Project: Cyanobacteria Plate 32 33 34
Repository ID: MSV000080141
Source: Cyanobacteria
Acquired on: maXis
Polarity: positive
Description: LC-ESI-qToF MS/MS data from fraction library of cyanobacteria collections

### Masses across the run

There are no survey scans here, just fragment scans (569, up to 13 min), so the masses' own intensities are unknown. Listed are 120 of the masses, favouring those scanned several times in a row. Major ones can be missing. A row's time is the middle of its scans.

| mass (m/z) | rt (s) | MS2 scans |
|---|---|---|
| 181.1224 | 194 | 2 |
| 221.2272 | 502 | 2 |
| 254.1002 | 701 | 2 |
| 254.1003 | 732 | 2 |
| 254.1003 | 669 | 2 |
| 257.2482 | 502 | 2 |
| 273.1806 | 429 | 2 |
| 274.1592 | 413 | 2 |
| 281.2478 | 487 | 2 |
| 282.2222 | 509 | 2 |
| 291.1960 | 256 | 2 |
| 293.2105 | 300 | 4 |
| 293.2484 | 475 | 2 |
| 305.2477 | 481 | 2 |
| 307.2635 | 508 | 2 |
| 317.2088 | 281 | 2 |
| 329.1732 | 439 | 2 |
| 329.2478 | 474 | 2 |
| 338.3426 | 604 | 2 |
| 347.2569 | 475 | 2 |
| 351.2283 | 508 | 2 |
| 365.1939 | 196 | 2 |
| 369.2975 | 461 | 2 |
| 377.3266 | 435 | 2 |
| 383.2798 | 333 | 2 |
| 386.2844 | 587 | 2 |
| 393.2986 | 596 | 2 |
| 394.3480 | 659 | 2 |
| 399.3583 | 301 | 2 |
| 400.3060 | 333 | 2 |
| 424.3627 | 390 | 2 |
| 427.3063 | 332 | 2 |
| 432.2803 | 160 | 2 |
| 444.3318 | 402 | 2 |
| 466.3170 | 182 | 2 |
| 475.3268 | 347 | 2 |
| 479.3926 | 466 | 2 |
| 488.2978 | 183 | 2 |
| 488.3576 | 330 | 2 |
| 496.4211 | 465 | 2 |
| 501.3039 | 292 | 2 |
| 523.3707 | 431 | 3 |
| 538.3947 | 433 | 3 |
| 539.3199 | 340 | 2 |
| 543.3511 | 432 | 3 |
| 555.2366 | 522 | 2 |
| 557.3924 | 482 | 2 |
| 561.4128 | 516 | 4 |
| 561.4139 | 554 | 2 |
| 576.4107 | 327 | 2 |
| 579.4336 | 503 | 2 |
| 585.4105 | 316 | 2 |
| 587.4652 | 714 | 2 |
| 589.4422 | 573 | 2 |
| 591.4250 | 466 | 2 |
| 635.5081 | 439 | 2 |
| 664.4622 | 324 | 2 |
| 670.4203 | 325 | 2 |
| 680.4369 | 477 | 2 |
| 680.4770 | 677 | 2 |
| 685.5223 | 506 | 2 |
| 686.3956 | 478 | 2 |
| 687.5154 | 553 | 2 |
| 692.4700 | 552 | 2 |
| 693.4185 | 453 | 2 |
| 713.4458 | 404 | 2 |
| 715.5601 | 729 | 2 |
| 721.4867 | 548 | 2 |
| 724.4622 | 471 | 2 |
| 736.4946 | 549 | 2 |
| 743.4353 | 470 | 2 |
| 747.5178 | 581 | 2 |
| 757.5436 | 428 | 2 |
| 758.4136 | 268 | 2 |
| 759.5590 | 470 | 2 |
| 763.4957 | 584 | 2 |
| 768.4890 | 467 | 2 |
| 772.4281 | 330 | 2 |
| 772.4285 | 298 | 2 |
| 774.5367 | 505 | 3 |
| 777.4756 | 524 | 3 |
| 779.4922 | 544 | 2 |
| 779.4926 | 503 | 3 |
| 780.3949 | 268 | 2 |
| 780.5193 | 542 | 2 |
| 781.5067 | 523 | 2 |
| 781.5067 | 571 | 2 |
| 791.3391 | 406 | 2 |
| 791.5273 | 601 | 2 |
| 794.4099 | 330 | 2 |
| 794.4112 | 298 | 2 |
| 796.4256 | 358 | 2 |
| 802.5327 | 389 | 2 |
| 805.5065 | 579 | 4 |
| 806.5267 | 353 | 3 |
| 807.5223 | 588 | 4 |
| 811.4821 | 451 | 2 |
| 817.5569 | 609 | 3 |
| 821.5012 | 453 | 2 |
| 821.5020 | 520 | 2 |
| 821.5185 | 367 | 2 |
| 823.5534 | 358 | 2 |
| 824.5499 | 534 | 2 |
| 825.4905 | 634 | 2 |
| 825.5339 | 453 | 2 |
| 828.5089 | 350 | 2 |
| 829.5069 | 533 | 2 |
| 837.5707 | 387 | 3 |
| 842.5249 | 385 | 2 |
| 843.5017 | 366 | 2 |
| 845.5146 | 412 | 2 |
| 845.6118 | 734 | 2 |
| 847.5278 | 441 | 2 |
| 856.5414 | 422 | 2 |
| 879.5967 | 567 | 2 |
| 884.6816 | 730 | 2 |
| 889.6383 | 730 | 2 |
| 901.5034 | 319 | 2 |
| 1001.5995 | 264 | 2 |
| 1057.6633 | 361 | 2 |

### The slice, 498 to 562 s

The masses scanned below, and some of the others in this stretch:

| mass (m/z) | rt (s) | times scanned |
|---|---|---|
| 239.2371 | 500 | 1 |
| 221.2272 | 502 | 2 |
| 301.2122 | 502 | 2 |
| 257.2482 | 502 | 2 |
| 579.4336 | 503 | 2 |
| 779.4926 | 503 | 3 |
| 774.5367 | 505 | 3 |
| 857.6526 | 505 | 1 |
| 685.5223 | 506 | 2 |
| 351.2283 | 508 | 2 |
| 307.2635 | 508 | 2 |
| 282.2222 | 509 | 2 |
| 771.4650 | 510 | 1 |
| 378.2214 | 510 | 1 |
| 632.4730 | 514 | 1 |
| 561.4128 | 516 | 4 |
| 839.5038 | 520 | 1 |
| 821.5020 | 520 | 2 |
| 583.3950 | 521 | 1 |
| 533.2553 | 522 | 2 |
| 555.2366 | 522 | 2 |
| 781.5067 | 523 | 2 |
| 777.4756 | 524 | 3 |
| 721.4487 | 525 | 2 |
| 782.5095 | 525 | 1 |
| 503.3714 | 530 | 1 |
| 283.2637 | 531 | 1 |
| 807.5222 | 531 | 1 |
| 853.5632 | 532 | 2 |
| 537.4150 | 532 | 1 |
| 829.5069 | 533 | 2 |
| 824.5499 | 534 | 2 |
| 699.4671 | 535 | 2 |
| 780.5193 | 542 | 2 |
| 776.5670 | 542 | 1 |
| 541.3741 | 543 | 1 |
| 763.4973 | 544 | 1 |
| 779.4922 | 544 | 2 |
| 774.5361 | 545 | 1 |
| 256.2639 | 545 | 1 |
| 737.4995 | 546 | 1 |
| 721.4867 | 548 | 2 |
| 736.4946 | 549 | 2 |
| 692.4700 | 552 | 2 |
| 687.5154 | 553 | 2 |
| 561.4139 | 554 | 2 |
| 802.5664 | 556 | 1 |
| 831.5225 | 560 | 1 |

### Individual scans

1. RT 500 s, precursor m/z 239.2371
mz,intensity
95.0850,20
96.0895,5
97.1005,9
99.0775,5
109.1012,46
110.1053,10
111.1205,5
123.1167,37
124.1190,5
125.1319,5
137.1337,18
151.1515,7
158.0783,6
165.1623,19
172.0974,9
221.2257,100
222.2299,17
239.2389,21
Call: Tentative composition C16H31O+. This ion alone may not settle the call. (p = 0.86).
Peak formulas, by exact mass:
- 239.2389 precursor
- 221.2257 C16H29+ loss of H2O
- 125.1319 C9H17+
- 123.1167 C9H15+
- 109.1012 C8H13+
- 97.1005 C7H13+
- 95.0850 C7H11+

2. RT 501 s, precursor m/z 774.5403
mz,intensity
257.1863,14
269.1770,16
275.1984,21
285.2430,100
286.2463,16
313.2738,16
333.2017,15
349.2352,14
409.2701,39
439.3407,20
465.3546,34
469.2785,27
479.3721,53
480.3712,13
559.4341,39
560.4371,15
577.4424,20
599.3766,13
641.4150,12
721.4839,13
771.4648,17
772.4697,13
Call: No confident formula. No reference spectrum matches.

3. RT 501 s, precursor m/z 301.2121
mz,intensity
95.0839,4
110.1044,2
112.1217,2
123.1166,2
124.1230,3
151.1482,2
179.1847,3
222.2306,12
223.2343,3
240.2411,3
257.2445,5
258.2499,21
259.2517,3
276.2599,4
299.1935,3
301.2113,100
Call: Fragments with one fitting formula: 151.1482 C11H19+, 123.1166 C9H15+. No confident formula. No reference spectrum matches.

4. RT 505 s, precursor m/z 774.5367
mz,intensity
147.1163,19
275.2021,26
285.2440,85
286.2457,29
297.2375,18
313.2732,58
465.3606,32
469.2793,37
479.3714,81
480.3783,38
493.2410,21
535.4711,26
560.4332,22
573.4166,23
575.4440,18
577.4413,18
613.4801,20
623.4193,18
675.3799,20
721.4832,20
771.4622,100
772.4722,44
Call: Fragments with one fitting formula: 147.1163 C11H15+. No confident formula. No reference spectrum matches.

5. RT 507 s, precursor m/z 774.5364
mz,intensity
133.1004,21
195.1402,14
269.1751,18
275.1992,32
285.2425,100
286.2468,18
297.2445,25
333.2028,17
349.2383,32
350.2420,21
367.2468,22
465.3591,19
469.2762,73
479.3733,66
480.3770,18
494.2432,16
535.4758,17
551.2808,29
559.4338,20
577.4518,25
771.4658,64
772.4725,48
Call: Fragments with one fitting formula: 133.1004 C10H13+. No confident formula. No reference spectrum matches.

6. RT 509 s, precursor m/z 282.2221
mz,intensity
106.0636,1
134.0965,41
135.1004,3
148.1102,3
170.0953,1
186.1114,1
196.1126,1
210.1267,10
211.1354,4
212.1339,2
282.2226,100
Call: [M+H]+ of C20H27N; best candidate, uncertain: N-phenyl-4-(2,4,4-trimethylpentan-2-yl)aniline, CC(C)(C)CC(C)(C)c1ccc(Nc2ccccc2)cc1. (p = 0.57). Likely class: Benzene and substituted derivatives.
Peak formulas, by exact mass:
- 282.2226 precursor
- 210.1267 C15H16N+ loss of C5H12
- 134.0965 C9H12N+
Chance of each structure for C20H27N [M+H]+:
- N-phenyl-4-(2,4,4-trimethylpentan-2-yl)aniline, CC(C)(C)CC(C)(C)c1ccc(Nc2ccccc2)cc1: 0.57
- DBDPA, CC(C)(C)c1ccc(Nc2ccc(C(C)(C)C)cc2)cc1: 0.10
- 4-(2-methylheptan-2-yl)-N-phenylaniline, CCCCCC(C)(C)c1ccc(Nc2ccccc2)cc1: 0.06
- other: 0.27

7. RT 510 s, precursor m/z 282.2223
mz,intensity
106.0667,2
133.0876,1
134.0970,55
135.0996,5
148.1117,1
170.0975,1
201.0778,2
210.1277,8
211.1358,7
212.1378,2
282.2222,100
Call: [M+H]+ of C20H27N; best candidate, uncertain: N-phenyl-4-(2,4,4-trimethylpentan-2-yl)aniline, CC(C)(C)CC(C)(C)c1ccc(Nc2ccccc2)cc1. (p = 0.57). Likely class: Benzene and substituted derivatives.
Peak formulas, by exact mass:
- 282.2222 precursor
- 211.1358 C15H17N+•
- 210.1277 C15H16N+ loss of C5H12
- 134.0970 C9H12N+
Chance of each structure for C20H27N [M+H]+:
- N-phenyl-4-(2,4,4-trimethylpentan-2-yl)aniline, CC(C)(C)CC(C)(C)c1ccc(Nc2ccccc2)cc1: 0.57
- DBDPA, CC(C)(C)c1ccc(Nc2ccc(C(C)(C)C)cc2)cc1: 0.10
- 4-(2-methylheptan-2-yl)-N-phenylaniline, CCCCCC(C)(C)c1ccc(Nc2ccccc2)cc1: 0.06
- other: 0.27

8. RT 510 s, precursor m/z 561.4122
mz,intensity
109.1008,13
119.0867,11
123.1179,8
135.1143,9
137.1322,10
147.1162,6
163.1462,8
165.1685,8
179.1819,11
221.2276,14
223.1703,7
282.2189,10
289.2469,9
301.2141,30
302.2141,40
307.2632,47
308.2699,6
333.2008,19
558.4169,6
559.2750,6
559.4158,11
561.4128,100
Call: Fragments with one fitting formula: 147.1162 C11H15+, 137.1322 C10H17+, 109.1008 C8H13+. No confident formula. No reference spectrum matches.

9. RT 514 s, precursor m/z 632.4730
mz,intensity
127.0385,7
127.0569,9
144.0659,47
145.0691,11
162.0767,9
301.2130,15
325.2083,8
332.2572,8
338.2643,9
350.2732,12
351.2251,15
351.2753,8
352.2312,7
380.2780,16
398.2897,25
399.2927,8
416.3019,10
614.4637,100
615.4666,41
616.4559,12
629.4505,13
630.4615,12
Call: Losses from the precursor: H2O to 614.4637. Fragments with one fitting formula: 144.0659 C6H10NO3+. No confident formula. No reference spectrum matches.

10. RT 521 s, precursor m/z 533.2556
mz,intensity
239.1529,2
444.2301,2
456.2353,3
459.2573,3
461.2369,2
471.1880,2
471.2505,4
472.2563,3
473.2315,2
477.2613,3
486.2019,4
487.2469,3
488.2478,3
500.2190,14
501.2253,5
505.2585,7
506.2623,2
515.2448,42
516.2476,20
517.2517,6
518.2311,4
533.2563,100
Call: Tentative composition C33H33N4O3+. (p = 0.60).
Peak formulas, by exact mass:
- 533.2563 precursor
- 515.2448 C33H31N4O2+ loss of H2O
- 505.2585 C32H33N4O2+ loss of CO
- 500.2190 C32H28N4O2+•
- 487.2469 C32H31N4O+ loss of CH2O2
- 473.2315 C31H29N4O+ loss of C2H4O2
- 239.1529 C16H19N2+

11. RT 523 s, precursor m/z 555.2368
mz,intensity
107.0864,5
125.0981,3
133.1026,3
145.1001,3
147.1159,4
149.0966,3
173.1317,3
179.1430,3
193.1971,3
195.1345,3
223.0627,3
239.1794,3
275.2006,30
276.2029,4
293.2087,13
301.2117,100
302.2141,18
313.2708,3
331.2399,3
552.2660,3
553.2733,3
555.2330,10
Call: Tentative composition C33H32N4NaO3+. This ion alone may not settle the call.

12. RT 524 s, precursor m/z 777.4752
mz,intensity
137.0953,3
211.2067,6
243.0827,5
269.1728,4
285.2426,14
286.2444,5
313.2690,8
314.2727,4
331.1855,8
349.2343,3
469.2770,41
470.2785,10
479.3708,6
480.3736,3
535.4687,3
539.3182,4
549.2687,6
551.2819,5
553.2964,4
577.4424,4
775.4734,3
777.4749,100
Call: No confident formula. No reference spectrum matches.

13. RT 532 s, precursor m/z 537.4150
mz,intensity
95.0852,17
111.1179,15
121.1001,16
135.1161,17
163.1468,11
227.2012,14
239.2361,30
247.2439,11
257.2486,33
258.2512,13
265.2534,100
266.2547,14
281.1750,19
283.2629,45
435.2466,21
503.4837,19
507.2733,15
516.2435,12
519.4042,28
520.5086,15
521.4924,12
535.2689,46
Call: Tentative composition C32H57O6+. (p = 0.83).
Peak formulas, by exact mass:
- 519.4042 C32H55O5+ loss of H2O
- 283.2629 C18H35O2+
- 281.1750 C16H25O4+
- 265.2534 C18H33O+
- 257.2486 C16H33O2+
- 239.2361 C16H31O+
- 227.2012 C14H27O2+
- 135.1161 C10H15+
- 121.1001 C9H13+
- 111.1179 C8H15+
- 95.0852 C7H11+

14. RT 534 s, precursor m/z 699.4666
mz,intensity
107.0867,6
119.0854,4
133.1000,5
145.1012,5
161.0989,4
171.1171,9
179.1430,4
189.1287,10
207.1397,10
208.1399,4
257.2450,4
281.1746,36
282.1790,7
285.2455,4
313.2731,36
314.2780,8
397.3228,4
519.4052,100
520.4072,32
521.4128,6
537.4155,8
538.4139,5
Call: Losses from the precursor: C6H12O6 to 519.4052. Fragments with one fitting formula: 171.1171 C13H15+, 145.1012 C11H13+. No confident formula. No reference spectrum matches.

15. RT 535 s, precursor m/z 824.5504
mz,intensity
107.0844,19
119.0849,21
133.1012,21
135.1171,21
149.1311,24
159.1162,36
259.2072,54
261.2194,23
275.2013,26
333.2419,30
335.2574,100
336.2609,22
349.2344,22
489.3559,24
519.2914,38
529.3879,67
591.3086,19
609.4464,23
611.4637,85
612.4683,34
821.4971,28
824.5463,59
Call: Fragments with one fitting formula: 159.1162 C12H15+, 135.1171 C10H15+, 133.1012 C10H13+, 119.0849 C9H11+. No confident formula. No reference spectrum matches.

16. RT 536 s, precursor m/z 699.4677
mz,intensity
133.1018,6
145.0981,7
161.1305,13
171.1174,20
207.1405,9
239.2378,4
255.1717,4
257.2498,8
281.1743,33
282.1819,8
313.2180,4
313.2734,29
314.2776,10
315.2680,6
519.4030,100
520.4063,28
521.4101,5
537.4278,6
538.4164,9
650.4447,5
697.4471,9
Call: Losses from the precursor: C6H12O6 to 519.4030. Fragments with one fitting formula: 171.1174 C13H15+, 133.1018 C10H13+. No confident formula. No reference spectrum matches.

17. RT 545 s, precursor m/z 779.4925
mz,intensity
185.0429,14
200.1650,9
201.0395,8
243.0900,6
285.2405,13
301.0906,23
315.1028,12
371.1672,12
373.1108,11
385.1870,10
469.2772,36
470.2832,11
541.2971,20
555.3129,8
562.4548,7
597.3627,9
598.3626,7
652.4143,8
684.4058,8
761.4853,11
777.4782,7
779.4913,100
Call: No confident formula. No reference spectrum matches.

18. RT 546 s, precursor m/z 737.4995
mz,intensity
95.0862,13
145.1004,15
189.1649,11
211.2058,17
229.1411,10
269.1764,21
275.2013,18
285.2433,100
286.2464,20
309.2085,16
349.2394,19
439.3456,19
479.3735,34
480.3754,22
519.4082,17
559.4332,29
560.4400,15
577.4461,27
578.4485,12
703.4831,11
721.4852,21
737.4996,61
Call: Fragments with one fitting formula: 145.1004 C11H13+, 95.0862 C7H11+. No confident formula. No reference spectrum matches.

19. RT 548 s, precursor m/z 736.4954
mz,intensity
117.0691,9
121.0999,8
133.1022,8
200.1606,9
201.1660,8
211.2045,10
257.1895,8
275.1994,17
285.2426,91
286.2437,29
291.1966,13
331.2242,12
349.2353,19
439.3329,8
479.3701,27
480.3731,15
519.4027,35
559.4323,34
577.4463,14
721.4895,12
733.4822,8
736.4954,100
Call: Tentative composition C41H71NO8P+. (p = 0.73). Likely class: Glycerophospholipids. This scan alone may not settle the call.
Peak formulas, by exact mass:
- 736.4954 precursor
- 559.4323 C35H59O5+
- 519.4027 C32H55O5+
- 479.3701 C29H51O5+
- 439.3329 C26H48O3P+
- 349.2353 C21H33O4+
- 291.1966 C18H27O3+
- 285.2426 C17H33O3+
- 275.1994 C18H27O2+
- 257.1895 C18H25O+
- 211.2045 C14H27O+
- 117.0691 C9H9+

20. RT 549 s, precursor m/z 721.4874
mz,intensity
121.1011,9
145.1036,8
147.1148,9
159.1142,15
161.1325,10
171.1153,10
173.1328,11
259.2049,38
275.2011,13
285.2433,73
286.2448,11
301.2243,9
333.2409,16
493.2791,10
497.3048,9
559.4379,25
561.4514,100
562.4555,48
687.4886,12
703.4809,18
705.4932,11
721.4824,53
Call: Fragments with one fitting formula: 173.1328 C13H17+, 161.1325 C12H17+, 121.1011 C9H13+. No confident formula. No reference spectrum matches.

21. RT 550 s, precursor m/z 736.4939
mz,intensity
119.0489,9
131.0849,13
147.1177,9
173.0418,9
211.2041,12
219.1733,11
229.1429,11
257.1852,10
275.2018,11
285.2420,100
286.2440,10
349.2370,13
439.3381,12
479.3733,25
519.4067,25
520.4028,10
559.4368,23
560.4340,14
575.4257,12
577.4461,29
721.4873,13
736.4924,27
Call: Tentative composition C41H71NO8P+. (p = 0.75). Likely class: Glycerophospholipids.
Peak formulas, by exact mass:
- 736.4924 precursor
- 559.4368 C35H59O5+
- 479.3733 C29H51O5+
- 349.2370 C21H33O4+
- 285.2420 C17H33O3+
- 275.2018 C18H27O2+
- 229.1429 C12H21O4+
- 219.1733 C15H23O+
- 211.2041 C14H27O+
- 147.1177 C11H15+
- 131.0849 C10H11+
- 119.0489 C8H7O+

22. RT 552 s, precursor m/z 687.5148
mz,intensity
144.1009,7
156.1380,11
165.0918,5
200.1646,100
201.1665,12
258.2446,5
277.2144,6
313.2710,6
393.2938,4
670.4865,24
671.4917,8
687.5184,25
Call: Losses from the precursor: NH3 to 670.4865. Fragments with one fitting formula: 165.0918 C10H13O2+. No confident formula. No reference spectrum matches.

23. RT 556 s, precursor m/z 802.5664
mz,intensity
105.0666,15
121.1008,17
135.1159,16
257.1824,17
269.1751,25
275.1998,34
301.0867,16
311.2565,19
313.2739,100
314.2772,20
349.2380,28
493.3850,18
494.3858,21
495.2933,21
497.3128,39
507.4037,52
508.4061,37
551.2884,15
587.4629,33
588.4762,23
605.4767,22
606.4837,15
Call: Fragments with one fitting formula: 121.1008 C9H13+. No confident formula. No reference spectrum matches.

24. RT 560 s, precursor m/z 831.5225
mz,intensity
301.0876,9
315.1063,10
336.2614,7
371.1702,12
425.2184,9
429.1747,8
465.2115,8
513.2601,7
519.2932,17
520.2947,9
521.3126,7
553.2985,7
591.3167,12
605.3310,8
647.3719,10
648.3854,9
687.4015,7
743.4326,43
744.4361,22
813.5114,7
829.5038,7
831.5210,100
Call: Losses from the precursor: H2O to 813.5114. No confident formula. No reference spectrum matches.

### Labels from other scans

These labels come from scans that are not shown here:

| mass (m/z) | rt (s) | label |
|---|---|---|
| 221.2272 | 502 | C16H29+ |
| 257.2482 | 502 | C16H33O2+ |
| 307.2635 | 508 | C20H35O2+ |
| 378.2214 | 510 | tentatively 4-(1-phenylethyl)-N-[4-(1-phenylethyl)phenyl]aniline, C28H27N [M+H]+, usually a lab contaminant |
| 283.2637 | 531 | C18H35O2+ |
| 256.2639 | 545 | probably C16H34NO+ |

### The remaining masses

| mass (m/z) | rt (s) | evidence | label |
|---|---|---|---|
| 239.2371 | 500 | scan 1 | tentatively C16H31O+ |
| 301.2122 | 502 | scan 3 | unknown |
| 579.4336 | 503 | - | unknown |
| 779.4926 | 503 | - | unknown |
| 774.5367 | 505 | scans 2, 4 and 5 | unknown |
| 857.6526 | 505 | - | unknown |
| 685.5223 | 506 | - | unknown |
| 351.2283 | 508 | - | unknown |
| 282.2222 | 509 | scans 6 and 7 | tentatively N-phenyl-4-(2,4,4-trimethylpentan-2-yl)aniline, C20H27N [M+H]+, usually a lab contaminant |
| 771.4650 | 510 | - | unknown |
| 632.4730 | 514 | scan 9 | unknown |
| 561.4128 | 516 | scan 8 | unknown |
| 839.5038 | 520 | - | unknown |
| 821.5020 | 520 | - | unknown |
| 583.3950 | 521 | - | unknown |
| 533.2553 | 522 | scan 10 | tentatively C33H33N4O3+ |
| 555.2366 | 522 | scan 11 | tentatively C33H32N4NaO3+ |
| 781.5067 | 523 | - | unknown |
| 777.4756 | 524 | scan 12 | unknown |
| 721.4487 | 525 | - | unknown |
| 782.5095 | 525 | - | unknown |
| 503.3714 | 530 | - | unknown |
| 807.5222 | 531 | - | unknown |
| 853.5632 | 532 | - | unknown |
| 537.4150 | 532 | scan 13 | tentatively C32H57O6+ |
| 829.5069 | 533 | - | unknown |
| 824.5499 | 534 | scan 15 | unknown |
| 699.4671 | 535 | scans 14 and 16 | unknown |
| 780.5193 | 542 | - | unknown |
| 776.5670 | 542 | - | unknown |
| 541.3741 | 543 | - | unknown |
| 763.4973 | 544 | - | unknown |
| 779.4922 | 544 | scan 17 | unknown |
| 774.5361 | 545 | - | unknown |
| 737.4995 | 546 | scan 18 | unknown |
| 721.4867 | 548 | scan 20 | unknown |
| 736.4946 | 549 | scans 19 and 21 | tentatively C41H71NO8P+ |
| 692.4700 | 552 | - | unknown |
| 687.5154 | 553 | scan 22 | unknown |
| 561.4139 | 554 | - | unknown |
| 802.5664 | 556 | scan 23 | unknown |
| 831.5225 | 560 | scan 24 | unknown |